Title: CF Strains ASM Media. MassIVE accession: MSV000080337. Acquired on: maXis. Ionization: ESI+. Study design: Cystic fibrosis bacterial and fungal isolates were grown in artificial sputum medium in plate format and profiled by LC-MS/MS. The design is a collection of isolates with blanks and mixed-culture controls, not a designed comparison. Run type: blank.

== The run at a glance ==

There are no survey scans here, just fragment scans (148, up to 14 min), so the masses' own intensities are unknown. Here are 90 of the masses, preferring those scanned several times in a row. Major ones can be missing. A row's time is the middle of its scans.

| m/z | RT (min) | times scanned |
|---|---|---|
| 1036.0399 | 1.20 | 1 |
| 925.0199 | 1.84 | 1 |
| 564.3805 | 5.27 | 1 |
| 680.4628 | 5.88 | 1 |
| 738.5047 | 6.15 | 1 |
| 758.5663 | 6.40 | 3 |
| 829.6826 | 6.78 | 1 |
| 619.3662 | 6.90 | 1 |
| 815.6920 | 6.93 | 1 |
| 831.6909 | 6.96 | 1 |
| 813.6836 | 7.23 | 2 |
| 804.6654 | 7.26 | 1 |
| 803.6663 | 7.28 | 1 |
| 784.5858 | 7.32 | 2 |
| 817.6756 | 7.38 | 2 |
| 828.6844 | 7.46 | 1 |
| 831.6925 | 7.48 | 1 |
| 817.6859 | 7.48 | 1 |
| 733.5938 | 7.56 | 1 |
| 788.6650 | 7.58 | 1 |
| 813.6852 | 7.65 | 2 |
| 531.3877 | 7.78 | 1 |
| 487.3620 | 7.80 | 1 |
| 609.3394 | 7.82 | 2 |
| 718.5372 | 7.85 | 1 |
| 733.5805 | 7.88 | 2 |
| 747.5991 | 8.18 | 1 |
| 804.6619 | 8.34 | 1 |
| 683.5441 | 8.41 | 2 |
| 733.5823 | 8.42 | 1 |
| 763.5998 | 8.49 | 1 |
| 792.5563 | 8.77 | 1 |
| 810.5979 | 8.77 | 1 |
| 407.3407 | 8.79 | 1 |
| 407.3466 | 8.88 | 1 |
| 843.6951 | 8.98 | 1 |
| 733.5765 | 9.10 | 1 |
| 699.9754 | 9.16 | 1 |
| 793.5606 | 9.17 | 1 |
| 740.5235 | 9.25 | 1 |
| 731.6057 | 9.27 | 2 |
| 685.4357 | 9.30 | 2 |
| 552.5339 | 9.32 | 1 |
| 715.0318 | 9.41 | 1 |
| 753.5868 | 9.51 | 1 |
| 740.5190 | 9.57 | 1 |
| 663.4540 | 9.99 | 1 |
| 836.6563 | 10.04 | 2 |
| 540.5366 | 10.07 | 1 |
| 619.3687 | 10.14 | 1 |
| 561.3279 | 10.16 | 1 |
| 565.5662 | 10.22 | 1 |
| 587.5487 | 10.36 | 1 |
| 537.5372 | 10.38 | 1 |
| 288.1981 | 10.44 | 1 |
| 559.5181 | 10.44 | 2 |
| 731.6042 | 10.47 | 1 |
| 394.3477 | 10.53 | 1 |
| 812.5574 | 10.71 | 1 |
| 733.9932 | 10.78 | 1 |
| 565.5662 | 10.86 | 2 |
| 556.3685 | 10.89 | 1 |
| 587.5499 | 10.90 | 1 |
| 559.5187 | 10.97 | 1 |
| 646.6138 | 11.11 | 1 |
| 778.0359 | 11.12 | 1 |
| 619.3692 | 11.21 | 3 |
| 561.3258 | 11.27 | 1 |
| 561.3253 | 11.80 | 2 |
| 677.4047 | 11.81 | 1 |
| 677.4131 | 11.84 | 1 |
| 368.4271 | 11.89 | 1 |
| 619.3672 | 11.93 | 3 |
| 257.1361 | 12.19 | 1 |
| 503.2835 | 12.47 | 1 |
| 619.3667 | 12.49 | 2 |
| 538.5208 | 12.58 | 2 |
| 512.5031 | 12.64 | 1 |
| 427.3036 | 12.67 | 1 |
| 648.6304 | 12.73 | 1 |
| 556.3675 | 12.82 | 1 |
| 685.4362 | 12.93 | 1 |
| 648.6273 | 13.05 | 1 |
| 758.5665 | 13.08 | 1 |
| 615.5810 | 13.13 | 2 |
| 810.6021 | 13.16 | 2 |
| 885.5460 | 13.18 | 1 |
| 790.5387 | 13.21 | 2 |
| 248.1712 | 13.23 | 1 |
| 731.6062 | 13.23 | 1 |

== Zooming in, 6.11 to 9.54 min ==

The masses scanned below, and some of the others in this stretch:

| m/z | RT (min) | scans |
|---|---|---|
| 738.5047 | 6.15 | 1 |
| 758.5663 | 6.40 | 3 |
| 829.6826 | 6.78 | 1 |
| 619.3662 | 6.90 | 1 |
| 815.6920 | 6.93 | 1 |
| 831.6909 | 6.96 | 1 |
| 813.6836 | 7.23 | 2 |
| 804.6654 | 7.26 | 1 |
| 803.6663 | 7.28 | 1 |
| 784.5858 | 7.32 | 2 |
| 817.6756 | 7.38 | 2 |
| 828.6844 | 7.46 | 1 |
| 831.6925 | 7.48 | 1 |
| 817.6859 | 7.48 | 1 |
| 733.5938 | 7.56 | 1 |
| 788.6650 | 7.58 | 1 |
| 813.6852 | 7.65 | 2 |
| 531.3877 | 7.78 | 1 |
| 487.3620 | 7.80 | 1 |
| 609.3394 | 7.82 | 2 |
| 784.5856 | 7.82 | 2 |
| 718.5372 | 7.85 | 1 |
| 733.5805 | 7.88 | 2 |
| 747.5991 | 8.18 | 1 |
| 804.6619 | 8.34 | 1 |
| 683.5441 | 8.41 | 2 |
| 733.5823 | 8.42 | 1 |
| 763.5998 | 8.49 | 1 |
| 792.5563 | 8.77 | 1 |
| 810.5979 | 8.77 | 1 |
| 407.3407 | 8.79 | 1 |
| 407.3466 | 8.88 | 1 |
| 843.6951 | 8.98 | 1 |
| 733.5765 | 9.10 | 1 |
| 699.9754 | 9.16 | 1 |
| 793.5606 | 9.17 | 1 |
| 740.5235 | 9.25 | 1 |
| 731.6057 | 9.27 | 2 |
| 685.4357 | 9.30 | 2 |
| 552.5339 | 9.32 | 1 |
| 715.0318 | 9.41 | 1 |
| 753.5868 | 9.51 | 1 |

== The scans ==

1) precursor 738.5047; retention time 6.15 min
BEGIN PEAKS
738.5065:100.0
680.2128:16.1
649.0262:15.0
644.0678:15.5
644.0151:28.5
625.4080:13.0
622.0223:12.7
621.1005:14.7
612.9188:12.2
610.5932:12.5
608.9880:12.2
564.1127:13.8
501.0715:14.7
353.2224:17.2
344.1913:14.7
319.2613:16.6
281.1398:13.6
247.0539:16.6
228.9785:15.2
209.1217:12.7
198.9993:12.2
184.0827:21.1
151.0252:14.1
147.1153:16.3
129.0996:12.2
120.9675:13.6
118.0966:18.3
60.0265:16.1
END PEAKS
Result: Ion formula probably C41H73NO8P+. This scan alone may not settle the call.

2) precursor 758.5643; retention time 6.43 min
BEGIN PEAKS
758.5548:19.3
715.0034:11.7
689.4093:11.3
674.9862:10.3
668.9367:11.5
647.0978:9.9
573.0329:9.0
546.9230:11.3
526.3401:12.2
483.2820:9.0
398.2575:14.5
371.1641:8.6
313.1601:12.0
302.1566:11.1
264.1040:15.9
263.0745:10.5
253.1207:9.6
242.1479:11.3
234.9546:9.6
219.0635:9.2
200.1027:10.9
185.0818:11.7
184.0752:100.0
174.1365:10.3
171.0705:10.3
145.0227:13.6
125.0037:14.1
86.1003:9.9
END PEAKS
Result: C42H81NO8P+; most likely C42H80NO8P as [M+H]+. No structure assigned. Estimated probability 0.88. Likely class: Glycerophospholipids. This scan alone may not settle the call.

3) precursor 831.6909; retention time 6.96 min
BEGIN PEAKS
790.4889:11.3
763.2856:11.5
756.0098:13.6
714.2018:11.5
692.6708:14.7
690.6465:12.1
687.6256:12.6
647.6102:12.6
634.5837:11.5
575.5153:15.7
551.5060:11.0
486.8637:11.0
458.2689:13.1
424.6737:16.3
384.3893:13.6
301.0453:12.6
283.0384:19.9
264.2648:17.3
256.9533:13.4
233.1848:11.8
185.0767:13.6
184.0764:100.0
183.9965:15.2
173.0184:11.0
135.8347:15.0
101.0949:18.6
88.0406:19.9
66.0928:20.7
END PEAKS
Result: Ion formula probably C47H96N2O7P+. This scan alone may not settle the call.

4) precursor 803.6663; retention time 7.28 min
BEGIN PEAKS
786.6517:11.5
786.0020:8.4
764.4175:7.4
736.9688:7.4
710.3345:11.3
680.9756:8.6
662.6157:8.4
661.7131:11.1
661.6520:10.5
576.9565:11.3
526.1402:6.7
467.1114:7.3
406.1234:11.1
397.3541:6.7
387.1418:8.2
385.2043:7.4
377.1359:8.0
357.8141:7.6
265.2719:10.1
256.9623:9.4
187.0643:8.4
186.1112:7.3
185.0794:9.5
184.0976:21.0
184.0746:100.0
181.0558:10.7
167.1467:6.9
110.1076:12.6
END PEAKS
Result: Assigned product ions: 662.6157 C39H85NO4P+, 184.0976 C9H14NO3+. Ion formula probably C45H92N2O7P+.

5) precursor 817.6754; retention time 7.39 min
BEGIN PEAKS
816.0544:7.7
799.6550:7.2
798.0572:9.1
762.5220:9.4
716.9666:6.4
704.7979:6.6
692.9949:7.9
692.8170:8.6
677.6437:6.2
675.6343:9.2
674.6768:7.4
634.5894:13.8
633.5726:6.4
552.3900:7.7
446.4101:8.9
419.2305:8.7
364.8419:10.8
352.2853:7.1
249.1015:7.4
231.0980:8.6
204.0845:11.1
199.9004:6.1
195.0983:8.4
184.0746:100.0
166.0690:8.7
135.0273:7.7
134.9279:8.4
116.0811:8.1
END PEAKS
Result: Likely the lipid PC O-38:2 (C46H90NO7P, [M+NH4]+). This scan alone may not settle the call. Estimated probability 0.70.

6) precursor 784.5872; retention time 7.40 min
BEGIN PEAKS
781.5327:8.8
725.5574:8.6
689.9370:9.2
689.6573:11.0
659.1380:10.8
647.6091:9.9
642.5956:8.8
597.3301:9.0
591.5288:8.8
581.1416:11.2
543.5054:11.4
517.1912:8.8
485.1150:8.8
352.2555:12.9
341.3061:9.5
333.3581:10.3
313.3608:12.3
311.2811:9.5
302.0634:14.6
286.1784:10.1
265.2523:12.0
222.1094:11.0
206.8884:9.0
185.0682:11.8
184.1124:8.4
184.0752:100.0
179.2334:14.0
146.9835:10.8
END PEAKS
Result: C44H83NO8P+; most likely C44H82NO8P as [M+H]+. No structure assigned. Estimated probability 0.74. Likely class: Glycerophospholipids.

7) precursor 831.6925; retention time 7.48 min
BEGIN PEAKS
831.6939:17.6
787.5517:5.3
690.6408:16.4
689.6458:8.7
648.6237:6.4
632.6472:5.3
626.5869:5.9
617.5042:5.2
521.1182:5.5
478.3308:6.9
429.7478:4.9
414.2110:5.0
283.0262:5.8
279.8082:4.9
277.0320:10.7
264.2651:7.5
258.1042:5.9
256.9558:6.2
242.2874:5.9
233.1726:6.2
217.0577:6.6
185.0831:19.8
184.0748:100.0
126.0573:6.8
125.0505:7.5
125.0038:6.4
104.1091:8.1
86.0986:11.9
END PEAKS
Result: Ion formula probably C47H96N2O7P+. Estimated probability 0.74.

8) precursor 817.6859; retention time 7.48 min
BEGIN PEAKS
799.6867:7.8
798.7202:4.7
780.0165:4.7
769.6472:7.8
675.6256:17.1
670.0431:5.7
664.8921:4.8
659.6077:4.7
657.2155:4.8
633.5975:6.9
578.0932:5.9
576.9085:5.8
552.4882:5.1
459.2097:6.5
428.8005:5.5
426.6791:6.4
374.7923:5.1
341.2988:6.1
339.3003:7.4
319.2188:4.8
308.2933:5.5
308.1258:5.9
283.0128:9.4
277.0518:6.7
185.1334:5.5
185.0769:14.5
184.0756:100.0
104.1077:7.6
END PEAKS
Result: Ion formula probably C46H94N2O7P+. This scan alone may not settle the call. Estimated probability 0.70.

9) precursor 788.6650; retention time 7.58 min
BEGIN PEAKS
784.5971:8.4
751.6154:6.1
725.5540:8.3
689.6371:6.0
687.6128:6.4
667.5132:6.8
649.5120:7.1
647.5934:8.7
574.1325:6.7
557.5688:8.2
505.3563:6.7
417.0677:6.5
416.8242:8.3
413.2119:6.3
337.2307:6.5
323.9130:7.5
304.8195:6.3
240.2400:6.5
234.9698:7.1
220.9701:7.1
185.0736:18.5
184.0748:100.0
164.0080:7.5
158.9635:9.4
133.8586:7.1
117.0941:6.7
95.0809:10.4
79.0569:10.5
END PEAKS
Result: C44H91N3O6P+; most likely C44H87N2O6P as [M+NH4]+. No structure assigned. Estimated probability 0.74.

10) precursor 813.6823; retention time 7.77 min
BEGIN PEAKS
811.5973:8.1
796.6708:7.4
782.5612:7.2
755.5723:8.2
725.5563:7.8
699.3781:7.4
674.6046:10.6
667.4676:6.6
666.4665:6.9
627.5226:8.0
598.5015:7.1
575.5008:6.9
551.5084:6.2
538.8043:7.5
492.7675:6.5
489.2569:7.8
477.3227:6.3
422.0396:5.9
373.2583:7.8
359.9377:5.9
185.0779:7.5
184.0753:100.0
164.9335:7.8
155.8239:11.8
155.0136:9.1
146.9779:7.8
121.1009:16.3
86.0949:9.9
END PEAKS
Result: Fragments: 627.5226 C36H72N2O4P+, 184.0753 C12H10NO+, 121.1009 C9H13+. C47H94N2O6P+; most likely C47H93N2O6P as [M+H]+. No structure assigned. Estimated probability 0.74. Likely class: Sphingolipids.

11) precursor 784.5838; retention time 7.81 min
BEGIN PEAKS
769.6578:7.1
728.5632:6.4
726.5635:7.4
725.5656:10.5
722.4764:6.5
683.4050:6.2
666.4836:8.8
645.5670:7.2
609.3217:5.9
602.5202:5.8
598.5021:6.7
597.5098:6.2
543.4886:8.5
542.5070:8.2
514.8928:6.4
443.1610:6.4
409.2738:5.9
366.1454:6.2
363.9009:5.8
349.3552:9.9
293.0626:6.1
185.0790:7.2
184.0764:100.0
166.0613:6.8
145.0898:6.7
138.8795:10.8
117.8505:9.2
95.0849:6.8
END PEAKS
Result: C44H83NO8P+; most likely C44H82NO8P as [M+H]+. No structure assigned. Estimated probability 0.79. Likely class: Glycerophospholipids.

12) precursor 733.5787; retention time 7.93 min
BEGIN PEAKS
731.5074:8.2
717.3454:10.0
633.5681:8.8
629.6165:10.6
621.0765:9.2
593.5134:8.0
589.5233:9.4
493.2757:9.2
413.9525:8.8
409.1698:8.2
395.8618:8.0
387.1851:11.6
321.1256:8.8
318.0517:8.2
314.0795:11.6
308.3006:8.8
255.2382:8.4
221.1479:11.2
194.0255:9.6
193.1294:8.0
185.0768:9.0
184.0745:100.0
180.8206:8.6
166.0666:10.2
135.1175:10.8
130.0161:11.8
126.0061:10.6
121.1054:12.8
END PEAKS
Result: A weak lead: PC O-32:2, C40H78NO7P, [M+NH4]+. This scan alone may not settle the call. Estimated probability 0.67.

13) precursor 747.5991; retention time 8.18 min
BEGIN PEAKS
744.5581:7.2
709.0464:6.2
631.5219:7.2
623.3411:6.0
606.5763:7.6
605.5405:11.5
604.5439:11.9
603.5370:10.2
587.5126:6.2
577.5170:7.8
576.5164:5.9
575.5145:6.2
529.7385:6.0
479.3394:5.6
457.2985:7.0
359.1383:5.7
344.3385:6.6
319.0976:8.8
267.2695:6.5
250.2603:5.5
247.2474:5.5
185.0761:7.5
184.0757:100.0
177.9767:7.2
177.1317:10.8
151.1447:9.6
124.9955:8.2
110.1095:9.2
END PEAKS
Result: Ion formula probably C41H84N2O7P+. Estimated probability 0.74.

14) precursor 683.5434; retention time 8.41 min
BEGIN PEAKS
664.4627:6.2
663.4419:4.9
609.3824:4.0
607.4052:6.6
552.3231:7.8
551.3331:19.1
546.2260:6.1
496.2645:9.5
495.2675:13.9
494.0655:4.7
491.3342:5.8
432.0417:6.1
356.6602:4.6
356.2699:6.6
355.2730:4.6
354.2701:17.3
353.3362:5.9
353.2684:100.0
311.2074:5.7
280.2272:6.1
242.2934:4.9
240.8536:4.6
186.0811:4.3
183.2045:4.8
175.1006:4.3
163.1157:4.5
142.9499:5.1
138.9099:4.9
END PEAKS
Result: The ion is C38H76NaO8+. This scan alone may not settle the call. Estimated probability 0.97.

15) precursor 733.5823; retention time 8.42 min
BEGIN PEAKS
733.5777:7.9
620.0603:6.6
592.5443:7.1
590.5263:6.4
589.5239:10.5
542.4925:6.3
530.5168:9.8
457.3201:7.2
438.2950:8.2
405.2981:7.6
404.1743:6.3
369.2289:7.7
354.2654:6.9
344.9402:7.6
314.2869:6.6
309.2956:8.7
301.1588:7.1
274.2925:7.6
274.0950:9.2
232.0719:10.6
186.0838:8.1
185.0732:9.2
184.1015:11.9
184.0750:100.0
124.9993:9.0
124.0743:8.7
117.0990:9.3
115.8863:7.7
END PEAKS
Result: A weak lead: PC O-32:2, C40H78NO7P, [M+NH4]+. Estimated probability 0.57.

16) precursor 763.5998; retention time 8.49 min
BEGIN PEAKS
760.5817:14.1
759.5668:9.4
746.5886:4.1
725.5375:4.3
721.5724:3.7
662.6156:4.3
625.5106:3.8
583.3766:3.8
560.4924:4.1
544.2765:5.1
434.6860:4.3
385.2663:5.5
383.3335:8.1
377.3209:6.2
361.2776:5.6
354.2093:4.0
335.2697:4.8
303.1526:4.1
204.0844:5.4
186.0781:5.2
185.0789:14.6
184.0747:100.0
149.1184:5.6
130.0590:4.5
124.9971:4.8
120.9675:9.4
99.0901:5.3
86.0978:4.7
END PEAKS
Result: C41H84N2O8P+; most likely C41H80NO8P as [M+NH4]+. No structure assigned. Estimated probability 0.74.

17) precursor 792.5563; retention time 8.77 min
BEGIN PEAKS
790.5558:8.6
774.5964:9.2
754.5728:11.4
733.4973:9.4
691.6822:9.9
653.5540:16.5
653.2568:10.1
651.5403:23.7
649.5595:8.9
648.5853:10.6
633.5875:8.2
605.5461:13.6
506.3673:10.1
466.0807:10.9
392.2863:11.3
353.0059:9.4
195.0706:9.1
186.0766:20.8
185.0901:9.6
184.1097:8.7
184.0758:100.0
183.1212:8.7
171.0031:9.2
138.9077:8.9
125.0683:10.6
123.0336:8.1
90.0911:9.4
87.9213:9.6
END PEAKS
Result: Neutral losses: C2H8NO4P to 651.5403. Fragment formulas: 653.5540 C43H73O4+, 651.5403 C43H71O4+, 186.0766 C8H12NO4+, 184.0758 C12H10NO+. Ion formula probably C45H79NO8P+. Estimated probability 0.74. Likely class: Glycerophospholipids.

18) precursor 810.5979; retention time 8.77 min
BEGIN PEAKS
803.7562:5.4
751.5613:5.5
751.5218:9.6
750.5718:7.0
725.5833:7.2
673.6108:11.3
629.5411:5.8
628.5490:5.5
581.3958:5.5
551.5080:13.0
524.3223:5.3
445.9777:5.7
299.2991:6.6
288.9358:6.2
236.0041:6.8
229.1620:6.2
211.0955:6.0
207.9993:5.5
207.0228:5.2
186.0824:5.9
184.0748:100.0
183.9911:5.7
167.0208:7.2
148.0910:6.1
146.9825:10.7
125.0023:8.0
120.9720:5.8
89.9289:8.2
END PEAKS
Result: Fragments: 751.5218 C43H76O8P+, 725.5833 C43H82O6P+, 673.6108 C44H81O4+, 581.3958 C33H58O6P+, 211.0955 C11H15O4+, 207.9993 C5H7NO6P+. Likely the lipid PC 38:4 (C46H84NO8P, [M+H]+). Estimated probability 0.81.

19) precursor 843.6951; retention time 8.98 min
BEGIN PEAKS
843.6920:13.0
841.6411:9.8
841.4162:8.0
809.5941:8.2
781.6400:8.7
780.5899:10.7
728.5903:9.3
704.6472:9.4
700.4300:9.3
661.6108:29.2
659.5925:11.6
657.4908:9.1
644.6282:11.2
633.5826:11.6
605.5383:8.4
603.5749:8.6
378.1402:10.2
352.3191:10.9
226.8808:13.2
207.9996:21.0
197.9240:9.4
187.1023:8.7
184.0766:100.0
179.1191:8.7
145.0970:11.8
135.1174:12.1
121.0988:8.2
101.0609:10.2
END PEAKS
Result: Fragments: 207.9996 C5H7NO6P+, 184.0766 C12H10NO+. A weak lead: PC O-40:3, C48H92NO7P, [M+NH4]+. Estimated probability 0.63.

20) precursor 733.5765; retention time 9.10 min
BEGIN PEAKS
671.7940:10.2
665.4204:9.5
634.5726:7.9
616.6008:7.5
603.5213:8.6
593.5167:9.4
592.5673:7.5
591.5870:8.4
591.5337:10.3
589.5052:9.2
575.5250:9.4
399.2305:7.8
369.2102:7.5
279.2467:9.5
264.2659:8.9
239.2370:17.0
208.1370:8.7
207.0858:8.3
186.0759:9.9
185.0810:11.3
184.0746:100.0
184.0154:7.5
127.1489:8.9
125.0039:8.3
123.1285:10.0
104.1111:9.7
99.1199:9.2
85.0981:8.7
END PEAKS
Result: Small ions: 127.1489 C9H19+.

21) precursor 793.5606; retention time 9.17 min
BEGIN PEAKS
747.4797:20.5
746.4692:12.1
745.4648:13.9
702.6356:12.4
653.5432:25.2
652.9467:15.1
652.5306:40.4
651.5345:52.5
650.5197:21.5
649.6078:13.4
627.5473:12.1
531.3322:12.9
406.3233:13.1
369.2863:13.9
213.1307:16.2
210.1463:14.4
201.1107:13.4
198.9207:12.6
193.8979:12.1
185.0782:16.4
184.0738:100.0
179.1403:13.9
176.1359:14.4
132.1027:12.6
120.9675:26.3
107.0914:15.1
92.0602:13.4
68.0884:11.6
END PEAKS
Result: Ion formula probably C45H79NO8P+.

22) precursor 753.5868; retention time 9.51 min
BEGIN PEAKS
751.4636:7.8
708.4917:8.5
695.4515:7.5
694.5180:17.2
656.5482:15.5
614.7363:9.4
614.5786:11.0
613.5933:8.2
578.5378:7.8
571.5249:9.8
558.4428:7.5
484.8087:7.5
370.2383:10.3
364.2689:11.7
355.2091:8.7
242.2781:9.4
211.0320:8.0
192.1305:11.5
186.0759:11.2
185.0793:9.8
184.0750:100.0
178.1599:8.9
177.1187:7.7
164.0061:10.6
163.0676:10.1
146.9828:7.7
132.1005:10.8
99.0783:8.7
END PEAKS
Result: Ion formula probably C43H82N2O6P+. This scan alone may not settle the call. Estimated probability 0.64.

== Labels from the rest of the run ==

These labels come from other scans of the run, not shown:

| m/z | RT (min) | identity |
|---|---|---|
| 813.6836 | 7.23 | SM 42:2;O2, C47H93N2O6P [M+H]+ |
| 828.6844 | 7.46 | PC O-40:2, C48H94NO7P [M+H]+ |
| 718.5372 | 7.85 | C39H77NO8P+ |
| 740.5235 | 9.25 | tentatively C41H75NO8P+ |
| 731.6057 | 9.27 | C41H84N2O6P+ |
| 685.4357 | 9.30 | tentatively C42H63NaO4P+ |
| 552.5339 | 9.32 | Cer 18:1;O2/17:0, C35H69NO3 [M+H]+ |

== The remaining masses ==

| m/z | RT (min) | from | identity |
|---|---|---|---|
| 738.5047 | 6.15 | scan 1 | tentatively C41H73NO8P+ |
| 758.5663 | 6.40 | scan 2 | probably C42H80NO8P [M+H]+ |
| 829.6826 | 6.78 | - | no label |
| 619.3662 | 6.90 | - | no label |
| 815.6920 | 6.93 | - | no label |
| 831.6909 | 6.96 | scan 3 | tentatively C47H96N2O7P+ |
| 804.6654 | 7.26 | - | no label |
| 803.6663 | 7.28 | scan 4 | tentatively C45H92N2O7P+ |
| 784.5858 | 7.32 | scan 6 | probably C44H82NO8P [M+H]+ |
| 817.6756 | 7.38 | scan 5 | likely PC O-38:2, C46H90NO7P [M+NH4]+ |
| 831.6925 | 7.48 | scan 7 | tentatively C47H96N2O7P+ |
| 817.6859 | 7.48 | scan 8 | tentatively C46H94N2O7P+ |
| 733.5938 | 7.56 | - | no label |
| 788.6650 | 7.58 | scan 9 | probably C44H87N2O6P [M+NH4]+ |
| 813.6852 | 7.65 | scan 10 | probably C47H93N2O6P [M+H]+ |
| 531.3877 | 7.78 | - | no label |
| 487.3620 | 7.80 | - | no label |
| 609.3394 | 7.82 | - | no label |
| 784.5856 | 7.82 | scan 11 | probably C44H82NO8P [M+H]+ |
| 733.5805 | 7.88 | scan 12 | tentatively PC O-32:2, C40H78NO7P [M+NH4]+ |
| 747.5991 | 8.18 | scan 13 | tentatively C41H84N2O7P+ |
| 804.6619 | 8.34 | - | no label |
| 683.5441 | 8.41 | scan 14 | probably C38H76NaO8+ |
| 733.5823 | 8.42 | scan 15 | tentatively PC O-32:2, C40H78NO7P [M+NH4]+ |
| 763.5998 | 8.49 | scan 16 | probably C41H80NO8P [M+NH4]+ |
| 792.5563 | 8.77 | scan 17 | tentatively C45H79NO8P+ |
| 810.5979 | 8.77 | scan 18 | likely PC 38:4, C46H84NO8P [M+H]+ |
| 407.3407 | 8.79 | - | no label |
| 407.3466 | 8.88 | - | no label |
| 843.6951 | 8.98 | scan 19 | tentatively PC O-40:3, C48H92NO7P [M+NH4]+ |
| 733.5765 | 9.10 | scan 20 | no label |
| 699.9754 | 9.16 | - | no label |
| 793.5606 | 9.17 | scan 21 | perhaps an isotope peak of C45H79NO8P+ |
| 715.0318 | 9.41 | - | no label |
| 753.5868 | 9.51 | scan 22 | tentatively C43H82N2O6P+ |